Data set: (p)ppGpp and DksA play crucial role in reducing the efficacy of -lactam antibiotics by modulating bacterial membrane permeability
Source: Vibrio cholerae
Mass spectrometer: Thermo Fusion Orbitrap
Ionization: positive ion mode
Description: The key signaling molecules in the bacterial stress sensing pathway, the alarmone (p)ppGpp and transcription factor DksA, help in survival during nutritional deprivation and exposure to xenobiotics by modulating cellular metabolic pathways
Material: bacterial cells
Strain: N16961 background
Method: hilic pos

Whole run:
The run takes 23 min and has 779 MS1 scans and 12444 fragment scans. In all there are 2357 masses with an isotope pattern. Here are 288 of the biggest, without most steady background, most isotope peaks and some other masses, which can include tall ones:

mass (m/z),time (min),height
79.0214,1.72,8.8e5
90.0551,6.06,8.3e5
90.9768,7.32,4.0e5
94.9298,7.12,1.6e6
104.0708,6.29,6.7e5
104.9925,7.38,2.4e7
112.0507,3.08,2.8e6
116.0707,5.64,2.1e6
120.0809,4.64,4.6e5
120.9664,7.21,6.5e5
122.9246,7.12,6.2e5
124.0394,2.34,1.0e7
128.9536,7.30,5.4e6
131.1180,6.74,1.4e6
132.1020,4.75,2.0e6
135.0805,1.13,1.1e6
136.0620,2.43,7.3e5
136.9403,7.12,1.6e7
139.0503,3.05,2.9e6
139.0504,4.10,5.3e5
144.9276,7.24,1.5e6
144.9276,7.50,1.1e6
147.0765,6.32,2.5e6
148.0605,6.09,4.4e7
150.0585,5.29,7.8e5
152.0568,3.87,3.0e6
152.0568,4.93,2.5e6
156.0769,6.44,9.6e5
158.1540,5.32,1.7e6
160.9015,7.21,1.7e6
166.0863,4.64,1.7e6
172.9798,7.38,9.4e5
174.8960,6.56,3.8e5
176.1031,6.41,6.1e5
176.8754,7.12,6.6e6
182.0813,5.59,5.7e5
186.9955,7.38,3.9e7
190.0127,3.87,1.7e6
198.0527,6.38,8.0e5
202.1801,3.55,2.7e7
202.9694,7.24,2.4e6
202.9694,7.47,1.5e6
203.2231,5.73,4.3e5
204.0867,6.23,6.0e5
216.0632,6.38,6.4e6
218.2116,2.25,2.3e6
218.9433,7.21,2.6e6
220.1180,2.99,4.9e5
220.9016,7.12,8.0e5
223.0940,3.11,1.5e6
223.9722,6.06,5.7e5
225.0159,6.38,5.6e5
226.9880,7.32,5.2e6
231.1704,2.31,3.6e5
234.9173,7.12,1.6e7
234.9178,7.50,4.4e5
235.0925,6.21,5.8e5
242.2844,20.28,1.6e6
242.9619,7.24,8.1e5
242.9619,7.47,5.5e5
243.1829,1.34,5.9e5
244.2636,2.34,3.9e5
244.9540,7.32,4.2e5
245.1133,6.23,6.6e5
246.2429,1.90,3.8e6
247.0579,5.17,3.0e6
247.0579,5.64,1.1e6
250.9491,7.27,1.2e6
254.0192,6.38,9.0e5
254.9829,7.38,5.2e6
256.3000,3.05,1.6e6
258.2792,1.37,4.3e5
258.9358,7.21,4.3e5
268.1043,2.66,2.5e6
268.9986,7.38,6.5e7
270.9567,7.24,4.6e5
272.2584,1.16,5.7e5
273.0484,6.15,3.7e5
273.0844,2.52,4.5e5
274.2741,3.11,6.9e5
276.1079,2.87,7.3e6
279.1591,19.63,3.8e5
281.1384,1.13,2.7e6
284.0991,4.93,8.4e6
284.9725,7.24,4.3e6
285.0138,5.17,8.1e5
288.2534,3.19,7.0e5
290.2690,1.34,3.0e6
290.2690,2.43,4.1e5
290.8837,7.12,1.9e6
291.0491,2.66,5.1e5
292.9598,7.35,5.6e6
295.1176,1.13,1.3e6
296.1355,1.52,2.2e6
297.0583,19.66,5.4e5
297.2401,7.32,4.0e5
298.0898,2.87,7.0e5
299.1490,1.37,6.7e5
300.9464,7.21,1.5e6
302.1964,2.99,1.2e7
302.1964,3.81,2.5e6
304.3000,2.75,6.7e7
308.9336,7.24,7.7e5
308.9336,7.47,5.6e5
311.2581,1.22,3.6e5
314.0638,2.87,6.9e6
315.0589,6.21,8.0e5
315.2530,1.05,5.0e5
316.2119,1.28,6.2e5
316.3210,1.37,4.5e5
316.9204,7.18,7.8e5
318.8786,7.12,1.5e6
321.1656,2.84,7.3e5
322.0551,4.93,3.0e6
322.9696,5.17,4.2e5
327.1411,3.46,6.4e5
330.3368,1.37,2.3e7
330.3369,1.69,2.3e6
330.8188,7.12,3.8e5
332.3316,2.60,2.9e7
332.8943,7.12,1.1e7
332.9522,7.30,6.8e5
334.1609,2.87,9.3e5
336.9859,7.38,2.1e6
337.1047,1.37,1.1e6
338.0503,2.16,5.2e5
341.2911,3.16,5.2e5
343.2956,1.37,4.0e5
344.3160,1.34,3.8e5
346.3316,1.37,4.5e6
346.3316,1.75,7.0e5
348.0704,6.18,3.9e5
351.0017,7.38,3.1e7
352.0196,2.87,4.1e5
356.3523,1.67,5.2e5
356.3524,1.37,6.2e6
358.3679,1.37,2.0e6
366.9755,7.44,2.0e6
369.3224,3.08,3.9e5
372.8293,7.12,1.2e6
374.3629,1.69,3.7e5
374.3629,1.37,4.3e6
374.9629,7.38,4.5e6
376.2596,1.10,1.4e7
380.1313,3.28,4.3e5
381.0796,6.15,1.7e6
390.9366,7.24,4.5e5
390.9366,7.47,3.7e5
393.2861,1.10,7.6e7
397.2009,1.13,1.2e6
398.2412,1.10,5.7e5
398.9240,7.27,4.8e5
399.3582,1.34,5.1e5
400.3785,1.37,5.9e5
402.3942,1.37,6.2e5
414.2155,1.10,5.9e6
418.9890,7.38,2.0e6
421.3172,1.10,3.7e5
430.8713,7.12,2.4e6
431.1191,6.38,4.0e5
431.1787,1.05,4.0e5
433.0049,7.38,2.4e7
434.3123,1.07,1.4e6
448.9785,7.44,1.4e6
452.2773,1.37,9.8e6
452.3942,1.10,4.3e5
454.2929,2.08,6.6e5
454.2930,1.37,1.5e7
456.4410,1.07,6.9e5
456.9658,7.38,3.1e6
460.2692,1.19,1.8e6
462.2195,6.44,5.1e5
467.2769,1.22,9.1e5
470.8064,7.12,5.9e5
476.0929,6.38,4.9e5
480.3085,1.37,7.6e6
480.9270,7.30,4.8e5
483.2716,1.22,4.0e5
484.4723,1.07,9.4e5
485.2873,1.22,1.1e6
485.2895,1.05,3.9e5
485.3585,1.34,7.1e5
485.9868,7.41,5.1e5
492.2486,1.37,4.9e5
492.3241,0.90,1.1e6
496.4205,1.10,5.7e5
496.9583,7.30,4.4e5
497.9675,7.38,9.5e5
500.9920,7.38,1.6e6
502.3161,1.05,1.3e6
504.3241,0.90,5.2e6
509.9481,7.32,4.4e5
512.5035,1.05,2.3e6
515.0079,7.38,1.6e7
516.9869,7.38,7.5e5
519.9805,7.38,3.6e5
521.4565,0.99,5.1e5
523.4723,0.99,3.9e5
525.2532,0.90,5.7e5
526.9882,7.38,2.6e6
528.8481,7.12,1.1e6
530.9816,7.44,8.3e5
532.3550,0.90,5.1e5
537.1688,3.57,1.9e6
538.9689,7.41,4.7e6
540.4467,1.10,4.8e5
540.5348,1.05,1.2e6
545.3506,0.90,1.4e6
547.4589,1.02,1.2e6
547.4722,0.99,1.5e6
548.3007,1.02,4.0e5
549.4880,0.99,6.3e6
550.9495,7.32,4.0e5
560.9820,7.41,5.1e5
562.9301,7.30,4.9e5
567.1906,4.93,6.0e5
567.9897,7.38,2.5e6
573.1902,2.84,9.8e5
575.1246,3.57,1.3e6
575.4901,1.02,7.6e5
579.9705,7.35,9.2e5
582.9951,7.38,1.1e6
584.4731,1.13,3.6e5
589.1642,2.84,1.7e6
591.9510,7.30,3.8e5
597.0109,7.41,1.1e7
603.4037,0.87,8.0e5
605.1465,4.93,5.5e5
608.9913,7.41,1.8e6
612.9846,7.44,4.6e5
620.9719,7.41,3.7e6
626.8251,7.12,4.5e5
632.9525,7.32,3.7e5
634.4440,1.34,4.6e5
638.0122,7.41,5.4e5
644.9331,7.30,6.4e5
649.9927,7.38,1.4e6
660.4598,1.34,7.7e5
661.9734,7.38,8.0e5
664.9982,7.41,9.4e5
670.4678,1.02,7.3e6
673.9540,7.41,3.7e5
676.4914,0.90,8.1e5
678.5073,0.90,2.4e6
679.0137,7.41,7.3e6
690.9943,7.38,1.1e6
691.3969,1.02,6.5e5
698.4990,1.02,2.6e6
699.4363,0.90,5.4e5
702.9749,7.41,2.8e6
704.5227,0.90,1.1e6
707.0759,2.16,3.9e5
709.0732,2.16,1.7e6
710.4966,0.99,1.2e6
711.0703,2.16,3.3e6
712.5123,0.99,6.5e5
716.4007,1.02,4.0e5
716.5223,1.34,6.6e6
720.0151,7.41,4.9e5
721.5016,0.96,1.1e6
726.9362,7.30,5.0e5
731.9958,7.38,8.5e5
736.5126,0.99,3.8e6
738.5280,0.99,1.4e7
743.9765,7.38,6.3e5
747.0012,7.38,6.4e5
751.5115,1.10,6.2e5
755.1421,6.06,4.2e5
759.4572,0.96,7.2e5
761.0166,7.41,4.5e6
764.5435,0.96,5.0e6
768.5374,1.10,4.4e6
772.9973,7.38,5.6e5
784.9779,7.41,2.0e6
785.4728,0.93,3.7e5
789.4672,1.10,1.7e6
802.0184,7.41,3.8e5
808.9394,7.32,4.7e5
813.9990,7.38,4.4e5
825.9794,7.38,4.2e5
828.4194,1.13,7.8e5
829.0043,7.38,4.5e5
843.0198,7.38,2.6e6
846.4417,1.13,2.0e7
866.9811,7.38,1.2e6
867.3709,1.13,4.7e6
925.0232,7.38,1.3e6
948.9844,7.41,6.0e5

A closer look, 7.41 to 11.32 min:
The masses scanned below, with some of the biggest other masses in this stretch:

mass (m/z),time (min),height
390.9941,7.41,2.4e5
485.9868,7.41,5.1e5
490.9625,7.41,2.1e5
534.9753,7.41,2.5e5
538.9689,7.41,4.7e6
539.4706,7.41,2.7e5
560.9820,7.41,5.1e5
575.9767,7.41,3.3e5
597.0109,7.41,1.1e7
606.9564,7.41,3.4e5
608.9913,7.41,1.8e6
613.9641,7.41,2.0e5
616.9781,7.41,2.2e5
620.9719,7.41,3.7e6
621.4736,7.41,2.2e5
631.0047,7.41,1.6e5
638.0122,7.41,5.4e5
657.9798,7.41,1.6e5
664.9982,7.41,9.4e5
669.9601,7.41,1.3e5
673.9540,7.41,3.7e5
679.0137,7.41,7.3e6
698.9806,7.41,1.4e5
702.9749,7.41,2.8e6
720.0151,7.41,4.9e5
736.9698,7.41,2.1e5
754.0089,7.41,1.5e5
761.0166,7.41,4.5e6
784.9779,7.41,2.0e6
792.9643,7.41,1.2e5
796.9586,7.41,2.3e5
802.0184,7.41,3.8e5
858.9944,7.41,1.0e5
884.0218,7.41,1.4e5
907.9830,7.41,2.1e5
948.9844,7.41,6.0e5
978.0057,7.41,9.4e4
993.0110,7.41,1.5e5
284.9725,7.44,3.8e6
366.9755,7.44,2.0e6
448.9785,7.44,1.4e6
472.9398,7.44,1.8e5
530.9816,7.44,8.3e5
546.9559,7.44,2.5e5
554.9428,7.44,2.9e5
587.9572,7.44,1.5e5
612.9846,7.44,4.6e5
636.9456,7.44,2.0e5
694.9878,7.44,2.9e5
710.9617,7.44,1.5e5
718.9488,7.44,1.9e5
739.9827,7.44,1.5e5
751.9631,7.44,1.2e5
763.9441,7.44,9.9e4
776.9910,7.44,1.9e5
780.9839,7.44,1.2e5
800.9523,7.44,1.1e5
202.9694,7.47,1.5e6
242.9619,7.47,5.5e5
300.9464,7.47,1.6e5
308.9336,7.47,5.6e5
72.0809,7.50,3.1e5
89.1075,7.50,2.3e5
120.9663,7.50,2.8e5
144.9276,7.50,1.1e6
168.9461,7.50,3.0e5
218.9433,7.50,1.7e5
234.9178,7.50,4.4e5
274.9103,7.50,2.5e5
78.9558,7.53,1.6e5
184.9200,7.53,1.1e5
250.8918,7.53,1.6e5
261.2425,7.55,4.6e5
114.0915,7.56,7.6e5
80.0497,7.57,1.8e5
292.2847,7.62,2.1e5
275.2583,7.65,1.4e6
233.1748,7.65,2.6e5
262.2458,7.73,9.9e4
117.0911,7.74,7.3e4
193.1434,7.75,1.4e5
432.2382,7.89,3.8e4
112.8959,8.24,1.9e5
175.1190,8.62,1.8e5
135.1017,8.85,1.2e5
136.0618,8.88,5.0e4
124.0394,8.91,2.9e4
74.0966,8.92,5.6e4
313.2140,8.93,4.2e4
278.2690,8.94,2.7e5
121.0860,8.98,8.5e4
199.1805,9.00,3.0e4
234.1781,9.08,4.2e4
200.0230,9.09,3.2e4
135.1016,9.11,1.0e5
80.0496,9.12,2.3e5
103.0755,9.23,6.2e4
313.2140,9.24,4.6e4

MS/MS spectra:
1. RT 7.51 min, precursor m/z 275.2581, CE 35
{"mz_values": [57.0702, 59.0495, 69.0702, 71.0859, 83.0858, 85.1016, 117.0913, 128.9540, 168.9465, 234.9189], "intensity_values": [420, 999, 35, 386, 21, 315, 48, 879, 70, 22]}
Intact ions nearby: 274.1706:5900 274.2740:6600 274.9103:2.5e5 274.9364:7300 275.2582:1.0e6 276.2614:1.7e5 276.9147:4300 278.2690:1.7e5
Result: Ion C16H35O3+, likely [M+H]+ of C16H34O3; structure open. Estimated probability 0.94.
Chance of each structure for C16H34O3 [M+H]+:
- 1-(1-decoxypropan-2-yloxy)propan-2-ol, CCCCCCCCCCOCC(C)OCC(C)O 11%
- CC(C)CCCC(C)CCOCC(C)OCC(C)O (in silico) 8%
- other 81%
Assigned peaks:
- 57.0702 C4H9+
- 59.0495 C3H7O+
- 71.0859 C5H11+
- 85.1016 C6H13+
- 117.0913 C6H13O2+

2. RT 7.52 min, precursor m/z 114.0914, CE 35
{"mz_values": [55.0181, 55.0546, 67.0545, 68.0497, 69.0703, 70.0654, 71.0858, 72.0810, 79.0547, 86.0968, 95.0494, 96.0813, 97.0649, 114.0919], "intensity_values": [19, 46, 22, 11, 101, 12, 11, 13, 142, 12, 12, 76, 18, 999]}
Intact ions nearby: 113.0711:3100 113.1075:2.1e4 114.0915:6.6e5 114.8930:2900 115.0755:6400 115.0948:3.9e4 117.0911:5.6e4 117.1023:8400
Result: Ion formula C6H12NO+; adduct and structure open. Estimated probability 1.00.
Assigned peaks:
- 55.0181 C3H3O+ (C3H9N lost)
- 55.0546 C4H7+ (C2H5NO lost)
- 67.0545 C5H7+ (CH5NO lost)
- 68.0497 C4H6N+ (C2H6O lost)
- 69.0703 C5H9+ (CH3NO lost)
- 70.0654 C4H8N+ (C2H4O lost)
- 71.0858 C5H11+ (HNCO lost)
- 72.0810 C4H10N+ (C2H2O lost)
- 79.0547 C6H7+ (H2O + NH3 lost)
- 86.0968 C5H12N+ (CO lost)
- 96.0813 C6H10N+ (H2O lost)
- 97.0649 C6H9O+ (NH3 lost)
- 114.0919 C6H12NO+ precursor

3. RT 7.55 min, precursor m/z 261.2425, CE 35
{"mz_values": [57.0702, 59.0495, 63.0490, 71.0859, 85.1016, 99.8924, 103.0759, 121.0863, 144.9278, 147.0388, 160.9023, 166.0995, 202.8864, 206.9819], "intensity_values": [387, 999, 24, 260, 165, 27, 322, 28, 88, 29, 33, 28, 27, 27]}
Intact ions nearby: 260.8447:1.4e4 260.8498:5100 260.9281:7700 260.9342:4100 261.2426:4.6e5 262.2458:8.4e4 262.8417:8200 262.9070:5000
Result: Ion C15H33O3+, likely [M+H]+ of C15H32O3; structure open. Estimated probability 0.96. Class: Organooxygen compounds.
Chance of each structure for C15H32O3 [M+H]+:
- 1-[2-(2-methoxyethoxy)ethoxy]decane, CCCCCCCCCCOCCOCCOC 45%
- other 55%
Assigned peaks:
- 57.0702 C4H9+
- 59.0495 C3H7O+
- 71.0859 C5H11+
- 85.1016 C6H13+
- 103.0759 C5H11O2+

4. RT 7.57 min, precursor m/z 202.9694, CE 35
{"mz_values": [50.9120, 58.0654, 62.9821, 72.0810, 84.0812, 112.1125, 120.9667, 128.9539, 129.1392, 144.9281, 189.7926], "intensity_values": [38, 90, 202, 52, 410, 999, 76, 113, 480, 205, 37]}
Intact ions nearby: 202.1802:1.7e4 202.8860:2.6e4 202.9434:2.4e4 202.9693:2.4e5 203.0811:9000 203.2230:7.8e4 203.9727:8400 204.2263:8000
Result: Likely salt cluster ion: C4H6O4Na2K+. This scan alone may not settle the call. Estimated probability 0.93.

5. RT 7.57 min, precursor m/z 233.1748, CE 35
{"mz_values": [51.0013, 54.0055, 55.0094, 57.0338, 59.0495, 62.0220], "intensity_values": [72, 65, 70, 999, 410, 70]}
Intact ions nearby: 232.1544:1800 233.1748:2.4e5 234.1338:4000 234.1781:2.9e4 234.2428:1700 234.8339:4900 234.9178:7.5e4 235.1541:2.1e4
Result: Ion formula C12H25O4+; adduct and structure open. Estimated probability 0.91.
Chance of each structure:
- Tetrapropylene glycol, CC(O)COC(C)COC(C)COC(C)CO as [M+H-H2O]+ 6%
- 3-[3-(3-prop-2-enoxypropoxy)propoxy]propan-1-ol, C=CCOCCCOCCCOCCCO as [M+H]+ 6%
- CC=COC(C)COCC(C)OCC(C)O as [M+H]+ (in silico) 3%
- other 85%
Assigned peaks:
- 57.0338 C3H5O+
- 59.0495 C3H7O+

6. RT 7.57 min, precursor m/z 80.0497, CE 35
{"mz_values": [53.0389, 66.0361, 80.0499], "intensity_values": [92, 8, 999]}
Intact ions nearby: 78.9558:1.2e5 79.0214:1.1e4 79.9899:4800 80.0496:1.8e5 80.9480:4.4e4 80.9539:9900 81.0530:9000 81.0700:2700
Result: Ion formula C5H6N+; adduct and structure open. This scan alone may not settle the call. Estimated probability 0.98.
Assigned peaks:
- 53.0389 C4H5+ (HCN lost)
- 80.0499 C5H6N+ precursor

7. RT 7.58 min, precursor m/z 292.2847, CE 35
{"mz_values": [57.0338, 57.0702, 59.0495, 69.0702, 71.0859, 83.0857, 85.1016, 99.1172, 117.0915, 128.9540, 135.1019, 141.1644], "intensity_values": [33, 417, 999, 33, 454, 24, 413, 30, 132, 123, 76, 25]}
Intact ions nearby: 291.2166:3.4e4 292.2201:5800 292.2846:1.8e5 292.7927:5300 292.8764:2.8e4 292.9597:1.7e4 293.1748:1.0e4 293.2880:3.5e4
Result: Ion C16H38NO3+, likely [M+NH4]+ of C16H34O3; structure open. Estimated probability 0.95.
Assigned peaks:
- 57.0702 C4H9+
- 59.0495 C3H7O+
- 71.0859 C5H11+
- 85.1016 C6H13+
- 117.0915 C6H13O2+
- 135.1019 C6H15O3+

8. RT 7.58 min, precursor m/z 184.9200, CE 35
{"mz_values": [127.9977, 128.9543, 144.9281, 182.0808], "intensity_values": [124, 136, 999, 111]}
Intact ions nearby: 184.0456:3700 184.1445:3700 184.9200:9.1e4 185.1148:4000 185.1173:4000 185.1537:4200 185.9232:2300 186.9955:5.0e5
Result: Likely inorganic or metal-containing ion. Estimated probability 0.65.

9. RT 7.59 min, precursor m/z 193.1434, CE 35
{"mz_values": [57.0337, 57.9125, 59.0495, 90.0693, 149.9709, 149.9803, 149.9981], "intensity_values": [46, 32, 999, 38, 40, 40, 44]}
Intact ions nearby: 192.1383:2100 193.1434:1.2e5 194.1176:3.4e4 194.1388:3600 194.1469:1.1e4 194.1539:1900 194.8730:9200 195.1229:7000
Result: Ion C9H21O4+, likely [M+H]+ of C9H20O4; structure open. Estimated probability 0.95. Class: Organooxygen compounds.
Chance of each structure for C9H20O4 [M+H]+:
- 2-[2-(2-hydroxypropoxy)propoxy]propan-1-ol, CC(O)COC(C)COC(C)CO 6%
- 1-[2-(2-hydroxypropoxy)propoxy]propan-2-ol, CC(O)COCC(C)OCC(C)O 6%
- other 88%
Assigned peaks:
- 57.0337 C3H5O+
- 59.0495 C3H7O+

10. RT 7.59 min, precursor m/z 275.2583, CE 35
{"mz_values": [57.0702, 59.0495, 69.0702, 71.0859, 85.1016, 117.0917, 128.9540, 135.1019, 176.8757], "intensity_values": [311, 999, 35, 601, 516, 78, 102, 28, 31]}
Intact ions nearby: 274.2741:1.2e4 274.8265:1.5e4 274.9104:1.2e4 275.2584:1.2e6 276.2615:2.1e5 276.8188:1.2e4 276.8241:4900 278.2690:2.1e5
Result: Ion C16H35O3+, likely [M+H]+ of C16H34O3; structure open. Estimated probability 0.98.
Chance of each structure for C16H34O3 [M+H]+:
- 1-(1-decoxypropan-2-yloxy)propan-2-ol, CCCCCCCCCCOCC(C)OCC(C)O 11%
- CC(C)CCCC(C)CCOCC(C)OCC(C)O (in silico) 8%
- other 81%
Assigned peaks:
- 57.0702 C4H9+
- 59.0495 C3H7O+
- 71.0859 C5H11+
- 85.1016 C6H13+
- 117.0917 C6H13O2+

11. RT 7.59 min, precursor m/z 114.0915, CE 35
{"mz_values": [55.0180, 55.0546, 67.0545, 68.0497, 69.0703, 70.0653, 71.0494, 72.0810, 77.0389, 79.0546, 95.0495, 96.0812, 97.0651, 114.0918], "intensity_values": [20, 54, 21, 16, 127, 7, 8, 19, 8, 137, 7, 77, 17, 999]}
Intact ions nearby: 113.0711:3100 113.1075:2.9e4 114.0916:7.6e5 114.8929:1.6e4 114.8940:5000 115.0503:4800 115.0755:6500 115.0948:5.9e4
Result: Ion formula C6H12NO+; adduct and structure open. Estimated probability 1.00.
Assigned peaks:
- 55.0180 C3H3O+ (C3H9N lost)
- 55.0546 C4H7+ (C2H5NO lost)
- 67.0545 C5H7+ (CH5NO lost)
- 68.0497 C4H6N+ (C2H6O lost)
- 69.0703 C5H9+ (CH3NO lost)
- 70.0653 C4H8N+ (C2H4O lost)
- 71.0494 C4H7O+ (C2H5N lost)
- 72.0810 C4H10N+ (C2H2O lost)
- 79.0546 C6H7+ (H2O + NH3 lost)
- 96.0812 C6H10N+ (H2O lost)
- 97.0651 C6H9O+ (NH3 lost)
- 114.0918 C6H12NO+ precursor

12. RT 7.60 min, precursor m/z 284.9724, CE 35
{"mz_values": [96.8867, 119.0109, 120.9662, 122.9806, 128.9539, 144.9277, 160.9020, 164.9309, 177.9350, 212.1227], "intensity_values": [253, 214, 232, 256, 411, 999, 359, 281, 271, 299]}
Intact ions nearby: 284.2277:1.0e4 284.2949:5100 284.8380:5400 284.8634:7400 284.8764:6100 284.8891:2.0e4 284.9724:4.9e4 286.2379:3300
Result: Likely inorganic or metal-containing ion. Estimated probability 0.65. The spectrum may be mixed.

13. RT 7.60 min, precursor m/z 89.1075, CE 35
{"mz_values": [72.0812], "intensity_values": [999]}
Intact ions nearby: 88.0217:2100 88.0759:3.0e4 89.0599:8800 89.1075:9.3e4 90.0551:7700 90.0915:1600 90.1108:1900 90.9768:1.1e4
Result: [M+H]+ of C4H12N2; best candidate, uncertain: Putrescine, NCCCCN. Estimated probability 0.52. Class: Organonitrogen compounds.
Chance of each structure for C4H12N2 [M+H]+:
- Putrescine, NCCCCN 52%
- 1,1-Dimethylethylenediamine, CN(C)CCN 4%
- other 44%
Assigned peaks:
- 72.0812 C4H10N+ (NH3 lost)

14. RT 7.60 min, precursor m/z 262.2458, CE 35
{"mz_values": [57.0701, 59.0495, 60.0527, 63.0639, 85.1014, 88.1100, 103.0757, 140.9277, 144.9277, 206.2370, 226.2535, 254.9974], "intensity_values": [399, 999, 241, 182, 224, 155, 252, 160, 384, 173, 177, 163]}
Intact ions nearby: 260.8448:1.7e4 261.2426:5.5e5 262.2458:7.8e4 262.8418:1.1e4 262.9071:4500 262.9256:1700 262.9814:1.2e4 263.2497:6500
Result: Ion C15H33O3+, likely [M+H]+ of C15H32O3; structure open. Estimated probability 0.90. Class: Organooxygen compounds. What was isolated is the M+1 isotope of that ion.

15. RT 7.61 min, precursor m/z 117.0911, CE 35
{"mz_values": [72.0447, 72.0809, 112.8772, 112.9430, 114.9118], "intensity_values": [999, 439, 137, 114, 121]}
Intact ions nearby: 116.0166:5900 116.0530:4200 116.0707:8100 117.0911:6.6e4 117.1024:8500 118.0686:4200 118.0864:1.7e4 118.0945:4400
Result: Ion C6H13O2+, likely [M+H]+ of C6H12O2; structure open. Much of the strong signal is not assigned to this ion.

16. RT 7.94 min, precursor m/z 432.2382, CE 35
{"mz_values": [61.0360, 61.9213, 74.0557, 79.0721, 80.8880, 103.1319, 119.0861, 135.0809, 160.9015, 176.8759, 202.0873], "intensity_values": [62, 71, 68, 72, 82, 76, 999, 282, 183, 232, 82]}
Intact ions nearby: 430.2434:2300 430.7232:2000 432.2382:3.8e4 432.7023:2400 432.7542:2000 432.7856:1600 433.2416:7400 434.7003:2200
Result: Tentative composition C24H34NO6+. This scan alone may not settle the call. Estimated probability 0.72.
Assigned peaks:
- 119.0861 C9H11+
- 135.0809 C9H11O+
- 202.0873 C12H12NO2+

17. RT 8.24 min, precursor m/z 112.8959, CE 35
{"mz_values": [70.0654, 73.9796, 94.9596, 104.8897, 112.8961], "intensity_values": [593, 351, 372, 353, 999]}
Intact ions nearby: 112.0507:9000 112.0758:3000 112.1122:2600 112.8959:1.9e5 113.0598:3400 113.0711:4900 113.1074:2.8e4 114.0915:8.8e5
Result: Likely inorganic or metal-containing ion. Estimated probability 0.65.

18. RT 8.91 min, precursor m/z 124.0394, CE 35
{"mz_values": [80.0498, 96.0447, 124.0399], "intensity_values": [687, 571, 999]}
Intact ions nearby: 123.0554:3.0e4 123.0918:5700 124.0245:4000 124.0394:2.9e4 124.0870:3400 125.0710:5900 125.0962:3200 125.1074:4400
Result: [M+H]+ of C6H5NO2; a weak lead is nicotinic acid, O=C(O)c1cccnc1 or something close to it. Estimated probability 0.53. Class: Pyridines and derivatives.
Chance of each structure for C6H5NO2 [M+H]+:
- nicotinic acid, O=C(O)c1cccnc1 38%
- Isonicotinic acid, O=C(O)c1ccncc1 10%
- other 52%
Assigned peaks:
- 80.0498 C5H6N+ (CO2 lost)
- 96.0447 C5H6NO+ (CO lost)
- 124.0399 C6H6NO2+ precursor

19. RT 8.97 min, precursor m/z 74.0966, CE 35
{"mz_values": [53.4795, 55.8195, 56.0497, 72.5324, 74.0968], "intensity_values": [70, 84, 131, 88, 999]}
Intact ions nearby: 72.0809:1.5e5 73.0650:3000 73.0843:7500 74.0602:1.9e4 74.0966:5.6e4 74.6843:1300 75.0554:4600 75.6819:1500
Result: Ion formula C4H12N+; adduct and structure open. This scan alone may not settle the call.

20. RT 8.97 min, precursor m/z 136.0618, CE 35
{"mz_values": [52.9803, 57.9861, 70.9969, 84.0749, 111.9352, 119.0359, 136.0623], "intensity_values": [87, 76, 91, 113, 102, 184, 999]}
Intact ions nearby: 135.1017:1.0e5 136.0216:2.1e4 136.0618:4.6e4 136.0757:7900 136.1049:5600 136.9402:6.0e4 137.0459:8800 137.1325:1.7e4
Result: Ion formula C5H6N5+; adduct and structure open.

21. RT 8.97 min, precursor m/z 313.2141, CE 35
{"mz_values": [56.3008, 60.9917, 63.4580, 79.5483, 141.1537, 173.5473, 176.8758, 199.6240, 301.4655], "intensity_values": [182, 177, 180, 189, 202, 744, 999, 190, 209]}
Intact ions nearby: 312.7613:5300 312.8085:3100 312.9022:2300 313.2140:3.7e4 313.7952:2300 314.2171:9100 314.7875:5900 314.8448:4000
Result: Ion formula C16H34KO3+; adduct and structure open. Another ion of the same compound would help confirm this. Much of the strong signal is not assigned to this ion.

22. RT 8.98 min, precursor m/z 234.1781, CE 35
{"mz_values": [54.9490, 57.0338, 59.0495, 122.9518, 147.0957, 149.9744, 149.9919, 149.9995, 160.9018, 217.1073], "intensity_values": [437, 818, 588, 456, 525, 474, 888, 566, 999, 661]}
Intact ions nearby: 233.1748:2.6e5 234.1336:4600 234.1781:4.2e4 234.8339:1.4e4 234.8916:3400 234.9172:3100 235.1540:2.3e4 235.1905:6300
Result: Tentative composition C12H25O4+. What was isolated is the M+1 isotope of that ion.

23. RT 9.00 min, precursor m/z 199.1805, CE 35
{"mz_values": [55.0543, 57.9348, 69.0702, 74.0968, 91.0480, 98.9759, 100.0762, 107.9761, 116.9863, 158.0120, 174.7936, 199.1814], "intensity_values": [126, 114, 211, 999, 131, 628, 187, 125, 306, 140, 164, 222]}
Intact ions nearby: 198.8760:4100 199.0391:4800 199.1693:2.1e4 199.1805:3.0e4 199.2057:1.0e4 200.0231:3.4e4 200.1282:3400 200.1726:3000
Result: Tentative composition C11H23N2O+. The spectrum may be mixed.

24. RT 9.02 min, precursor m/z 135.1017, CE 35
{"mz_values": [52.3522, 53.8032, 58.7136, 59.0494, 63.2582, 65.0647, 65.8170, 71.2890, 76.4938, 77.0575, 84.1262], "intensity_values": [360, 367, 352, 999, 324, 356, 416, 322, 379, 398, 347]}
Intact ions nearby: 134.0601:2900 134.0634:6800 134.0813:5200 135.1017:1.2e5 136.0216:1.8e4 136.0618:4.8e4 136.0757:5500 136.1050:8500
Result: Ion C6H15O3+, likely [M+H]+ of C6H14O3; structure open. Much of the strong signal is not assigned to this ion.

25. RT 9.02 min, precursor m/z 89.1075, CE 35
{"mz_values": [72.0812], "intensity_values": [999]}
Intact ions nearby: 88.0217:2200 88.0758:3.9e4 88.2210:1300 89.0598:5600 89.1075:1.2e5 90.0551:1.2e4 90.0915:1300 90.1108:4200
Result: Ion formula C4H13N2+; adduct and structure open. This scan alone may not settle the call. Estimated probability 0.97.
Chance of each structure for C4H12N2 [M+H]+:
- Putrescine, NCCCCN 13%
- N-Ethylethylenediamine, CCNCCN 5%
- 1,1-Dimethylethylenediamine, CN(C)CCN 5%
- 3-aminopropyl(methanidyl)azanium, [CH2-][NH2+]CCCN 3%
- other 74%
Assigned peaks:
- 72.0812 C4H10N+ (NH3 lost)

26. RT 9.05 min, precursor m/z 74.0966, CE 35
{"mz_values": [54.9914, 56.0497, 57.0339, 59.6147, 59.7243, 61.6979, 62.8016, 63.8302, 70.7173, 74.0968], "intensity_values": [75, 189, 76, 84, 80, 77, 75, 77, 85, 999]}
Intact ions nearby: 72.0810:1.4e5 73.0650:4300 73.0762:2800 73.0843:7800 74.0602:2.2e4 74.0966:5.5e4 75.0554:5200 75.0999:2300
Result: Tentative composition C4H12N+.

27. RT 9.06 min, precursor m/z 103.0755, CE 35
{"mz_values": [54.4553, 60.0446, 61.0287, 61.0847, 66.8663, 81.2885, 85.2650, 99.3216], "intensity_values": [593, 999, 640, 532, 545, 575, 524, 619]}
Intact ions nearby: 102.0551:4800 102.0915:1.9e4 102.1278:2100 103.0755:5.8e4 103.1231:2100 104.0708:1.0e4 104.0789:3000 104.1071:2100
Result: Ion formula C5H11O2+; adduct and structure open. Possibly formed in the source. Much of the strong signal is not assigned to this ion.

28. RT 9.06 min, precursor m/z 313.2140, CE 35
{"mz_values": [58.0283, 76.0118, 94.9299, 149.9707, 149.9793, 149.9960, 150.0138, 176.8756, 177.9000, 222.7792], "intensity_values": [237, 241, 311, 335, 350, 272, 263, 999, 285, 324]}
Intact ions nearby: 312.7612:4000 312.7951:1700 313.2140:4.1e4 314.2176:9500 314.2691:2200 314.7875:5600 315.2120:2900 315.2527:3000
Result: Ion formula C16H34KO3+; adduct and structure open. Another ion of the same compound would help confirm this. Much of the strong signal is not assigned to this ion.

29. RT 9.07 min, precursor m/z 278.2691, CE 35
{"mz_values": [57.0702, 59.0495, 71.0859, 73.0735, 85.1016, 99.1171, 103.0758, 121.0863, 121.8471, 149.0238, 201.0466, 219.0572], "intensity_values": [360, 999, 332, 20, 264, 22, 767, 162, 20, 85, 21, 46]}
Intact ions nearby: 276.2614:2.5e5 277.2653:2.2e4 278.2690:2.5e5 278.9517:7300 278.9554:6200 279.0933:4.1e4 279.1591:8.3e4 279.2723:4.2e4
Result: [M+NH4]+ of C15H32O3; a weak lead is 1-[2-(2-methoxyethoxy)ethoxy]decane, CCCCCCCCCCOCCOCCOC or something close to it. Estimated probability 0.52. Class: Organooxygen compounds.
Assigned peaks:
- 57.0702 C4H9+
- 59.0495 C3H7O+
- 71.0859 C5H11+
- 85.1016 C6H13+
- 103.0758 C5H11O2+
- 121.0863 C5H13O3+

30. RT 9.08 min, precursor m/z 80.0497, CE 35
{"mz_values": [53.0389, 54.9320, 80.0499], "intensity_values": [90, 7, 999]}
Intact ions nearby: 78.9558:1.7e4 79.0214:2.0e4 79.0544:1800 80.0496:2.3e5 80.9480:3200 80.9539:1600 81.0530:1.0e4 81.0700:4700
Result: Ion formula C5H6N+; adduct and structure open. This scan alone may not settle the call. Estimated probability 0.98.
Assigned peaks:
- 53.0389 C4H5+ (HCN lost)
- 80.0499 C5H6N+ precursor

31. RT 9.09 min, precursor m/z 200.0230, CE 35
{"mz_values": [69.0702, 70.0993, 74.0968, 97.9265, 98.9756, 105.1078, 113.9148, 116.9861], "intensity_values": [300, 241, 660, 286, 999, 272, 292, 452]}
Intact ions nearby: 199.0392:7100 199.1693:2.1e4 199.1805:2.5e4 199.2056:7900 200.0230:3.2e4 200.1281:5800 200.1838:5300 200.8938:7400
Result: Likely inorganic or metal-containing ion. Estimated probability 0.80.

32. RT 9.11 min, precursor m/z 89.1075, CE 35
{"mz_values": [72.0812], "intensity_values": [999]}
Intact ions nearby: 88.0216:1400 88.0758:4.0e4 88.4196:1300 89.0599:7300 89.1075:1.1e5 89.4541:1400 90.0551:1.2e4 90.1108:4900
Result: [M+H]+ of C4H12N2, probably Putrescine, NCCCCN. Estimated probability 0.89. Class: Organonitrogen compounds. This scan alone may not settle the call.
Chance of each structure for C4H12N2 [M+H]+:
- Putrescine, NCCCCN 89%
- other 11%
Assigned peaks:
- 72.0812 C4H10N+ (NH3 lost)

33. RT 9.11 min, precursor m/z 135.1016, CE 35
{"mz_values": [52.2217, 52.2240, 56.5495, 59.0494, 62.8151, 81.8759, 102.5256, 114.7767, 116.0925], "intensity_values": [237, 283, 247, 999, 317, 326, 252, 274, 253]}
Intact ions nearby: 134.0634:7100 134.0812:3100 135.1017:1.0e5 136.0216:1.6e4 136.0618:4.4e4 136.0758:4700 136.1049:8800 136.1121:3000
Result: Ion C6H15O3+, likely [M+H]+ of C6H14O3; structure open. Much of the strong signal is not assigned to this ion.

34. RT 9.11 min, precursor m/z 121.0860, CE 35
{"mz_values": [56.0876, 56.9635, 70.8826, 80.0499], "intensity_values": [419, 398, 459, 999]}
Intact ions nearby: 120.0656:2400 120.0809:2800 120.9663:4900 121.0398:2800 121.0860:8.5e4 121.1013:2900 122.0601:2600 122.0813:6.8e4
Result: Ion C5H13O3+, likely [M+H]+ of C5H12O3; structure open. Much of the strong signal is not assigned to this ion.

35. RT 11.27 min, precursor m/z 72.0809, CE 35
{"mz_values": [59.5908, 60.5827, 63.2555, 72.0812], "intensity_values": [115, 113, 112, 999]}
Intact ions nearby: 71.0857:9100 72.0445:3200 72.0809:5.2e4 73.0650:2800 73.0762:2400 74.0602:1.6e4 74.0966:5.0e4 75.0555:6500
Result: This mass peaks at the same time as that of scan 32, and the two masses fit one molecule, C4H12N2, as [M+H]+ there and [M+H-NH3]+ here. So this ion is probably C4H10N+.

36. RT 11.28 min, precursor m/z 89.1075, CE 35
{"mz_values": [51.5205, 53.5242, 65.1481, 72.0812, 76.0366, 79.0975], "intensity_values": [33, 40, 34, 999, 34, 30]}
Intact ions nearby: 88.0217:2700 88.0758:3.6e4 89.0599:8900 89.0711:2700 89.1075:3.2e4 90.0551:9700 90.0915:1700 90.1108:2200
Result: Ion C4H13N2+, likely [M+H]+ of C4H12N2; structure open. Estimated probability 0.83. Class: Organonitrogen compounds.
Chance of each structure for C4H12N2 [M+H]+:
- Putrescine, NCCCCN 37%
- 1,1-Dimethylethylenediamine, CN(C)CCN 5%
- N-Ethylethylenediamine, CCNCCN 4%
- other 54%
Assigned peaks:
- 72.0812 C4H10N+ (NH3 lost)

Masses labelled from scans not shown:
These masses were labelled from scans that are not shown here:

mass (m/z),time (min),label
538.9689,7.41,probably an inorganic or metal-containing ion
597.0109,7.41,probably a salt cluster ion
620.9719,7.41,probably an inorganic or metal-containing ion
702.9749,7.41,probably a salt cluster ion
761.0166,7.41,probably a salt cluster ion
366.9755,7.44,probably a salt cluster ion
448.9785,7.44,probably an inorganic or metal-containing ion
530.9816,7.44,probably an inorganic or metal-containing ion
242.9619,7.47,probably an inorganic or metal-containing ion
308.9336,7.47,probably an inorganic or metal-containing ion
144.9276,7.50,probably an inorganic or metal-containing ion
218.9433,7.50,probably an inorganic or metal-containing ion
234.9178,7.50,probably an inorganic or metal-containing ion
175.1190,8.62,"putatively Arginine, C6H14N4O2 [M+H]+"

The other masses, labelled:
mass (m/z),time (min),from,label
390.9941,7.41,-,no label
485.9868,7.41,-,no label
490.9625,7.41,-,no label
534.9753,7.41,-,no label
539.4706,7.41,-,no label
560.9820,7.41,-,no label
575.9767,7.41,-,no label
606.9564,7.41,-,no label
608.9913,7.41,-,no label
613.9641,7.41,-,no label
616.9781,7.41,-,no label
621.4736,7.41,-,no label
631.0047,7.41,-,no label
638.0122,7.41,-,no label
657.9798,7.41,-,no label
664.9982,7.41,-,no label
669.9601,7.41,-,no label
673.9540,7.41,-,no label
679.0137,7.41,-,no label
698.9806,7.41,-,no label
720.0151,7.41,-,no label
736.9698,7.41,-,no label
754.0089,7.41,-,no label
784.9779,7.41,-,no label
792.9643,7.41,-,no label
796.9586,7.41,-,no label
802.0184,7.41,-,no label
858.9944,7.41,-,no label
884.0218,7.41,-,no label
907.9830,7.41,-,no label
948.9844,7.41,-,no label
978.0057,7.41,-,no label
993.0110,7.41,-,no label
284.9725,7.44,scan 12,probably an inorganic or metal-containing ion
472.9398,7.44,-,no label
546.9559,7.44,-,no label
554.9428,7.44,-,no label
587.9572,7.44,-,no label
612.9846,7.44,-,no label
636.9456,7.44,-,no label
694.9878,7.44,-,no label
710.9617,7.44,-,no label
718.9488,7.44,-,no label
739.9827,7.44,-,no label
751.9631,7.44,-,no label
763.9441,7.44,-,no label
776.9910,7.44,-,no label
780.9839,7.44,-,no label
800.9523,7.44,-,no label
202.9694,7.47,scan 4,probably a salt cluster ion
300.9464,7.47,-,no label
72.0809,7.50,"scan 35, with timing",probably [M+H-NH3]+ of the molecule that gives 89.1075 (likely Putrescine)
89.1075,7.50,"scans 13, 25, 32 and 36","likely Putrescine, C4H12N2 [M+H]+"
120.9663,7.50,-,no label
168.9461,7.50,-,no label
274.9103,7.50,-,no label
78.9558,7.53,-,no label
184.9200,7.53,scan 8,probably an inorganic or metal-containing ion
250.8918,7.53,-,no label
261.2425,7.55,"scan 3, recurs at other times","probably C15H32O3 [M+H]+ (perhaps background, or a peak's tail)"
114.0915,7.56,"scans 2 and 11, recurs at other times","C6H12NO+ (perhaps background, or a peak's tail)"
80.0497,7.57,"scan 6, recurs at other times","probably C5H6N+ (perhaps background, or a peak's tail)"
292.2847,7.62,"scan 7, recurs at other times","probably C16H34O3 [M+NH4]+ (perhaps background, or a peak's tail)"
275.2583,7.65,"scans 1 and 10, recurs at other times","probably C16H34O3 [M+H]+ (perhaps background, or a peak's tail)"
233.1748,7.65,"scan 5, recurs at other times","C12H25O4+ (perhaps background, or a peak's tail)"
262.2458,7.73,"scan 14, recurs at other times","perhaps an isotope peak of C15H33O3+ (perhaps background, or a peak's tail)"
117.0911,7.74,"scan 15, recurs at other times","probably C6H12O2 [M+H]+ (the spectrum may be mixed) (perhaps background, or a peak's tail)"
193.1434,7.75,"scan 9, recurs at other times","probably C9H20O4 [M+H]+ (perhaps background, or a peak's tail)"
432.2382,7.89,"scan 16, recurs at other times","tentatively C24H34NO6+ (perhaps background, or a peak's tail)"
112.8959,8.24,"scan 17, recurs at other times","probably an inorganic or metal-containing ion (perhaps background, or a peak's tail)"
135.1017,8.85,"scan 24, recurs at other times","probably C6H14O3 [M+H]+ (the spectrum may be mixed) (perhaps background, or a peak's tail)"
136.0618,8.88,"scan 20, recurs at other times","probably C5H6N5+ (perhaps background, or a peak's tail)"
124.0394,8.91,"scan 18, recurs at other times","tentatively nicotinic acid or an isomer, C6H5NO2 [M+H]+ (perhaps background, or a peak's tail)"
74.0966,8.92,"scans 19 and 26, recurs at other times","probably C4H12N+ (perhaps background, or a peak's tail)"
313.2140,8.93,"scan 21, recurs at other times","probably C16H34KO3+ (the spectrum may be mixed) (perhaps background, or a peak's tail)"
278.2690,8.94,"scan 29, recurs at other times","tentatively 1-[2-(2-methoxyethoxy)ethoxy]decane or an isomer, C15H32O3 [M+NH4]+, usually a lab contaminant (perhaps background, or a peak's tail)"
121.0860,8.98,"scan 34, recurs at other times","probably C5H12O3 [M+H]+ (the spectrum may be mixed) (perhaps background, or a peak's tail)"
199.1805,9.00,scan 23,tentatively C11H23N2O+ (the spectrum may be mixed)
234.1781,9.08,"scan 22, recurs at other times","perhaps an isotope peak of C12H25O4+ (perhaps background, or a peak's tail)"
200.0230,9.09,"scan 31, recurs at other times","probably an inorganic or metal-containing ion (perhaps background, or a peak's tail)"
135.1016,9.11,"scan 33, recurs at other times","probably C6H14O3 [M+H]+ (the spectrum may be mixed) (perhaps background, or a peak's tail)"
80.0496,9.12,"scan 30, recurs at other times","probably C5H6N+ (perhaps background, or a peak's tail)"
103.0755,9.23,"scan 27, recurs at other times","probably C5H11O2+ (the spectrum may be mixed) (perhaps background, or a peak's tail)"
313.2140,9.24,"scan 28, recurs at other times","probably C16H34KO3+ (the spectrum may be mixed) (perhaps background, or a peak's tail)"

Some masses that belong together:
- At 7.50 min, 2 masses probably come from one molecule, likely Putrescine (C4H12N2): 89.1075 [M+H]+ and 72.0809 [M+H-NH3]+.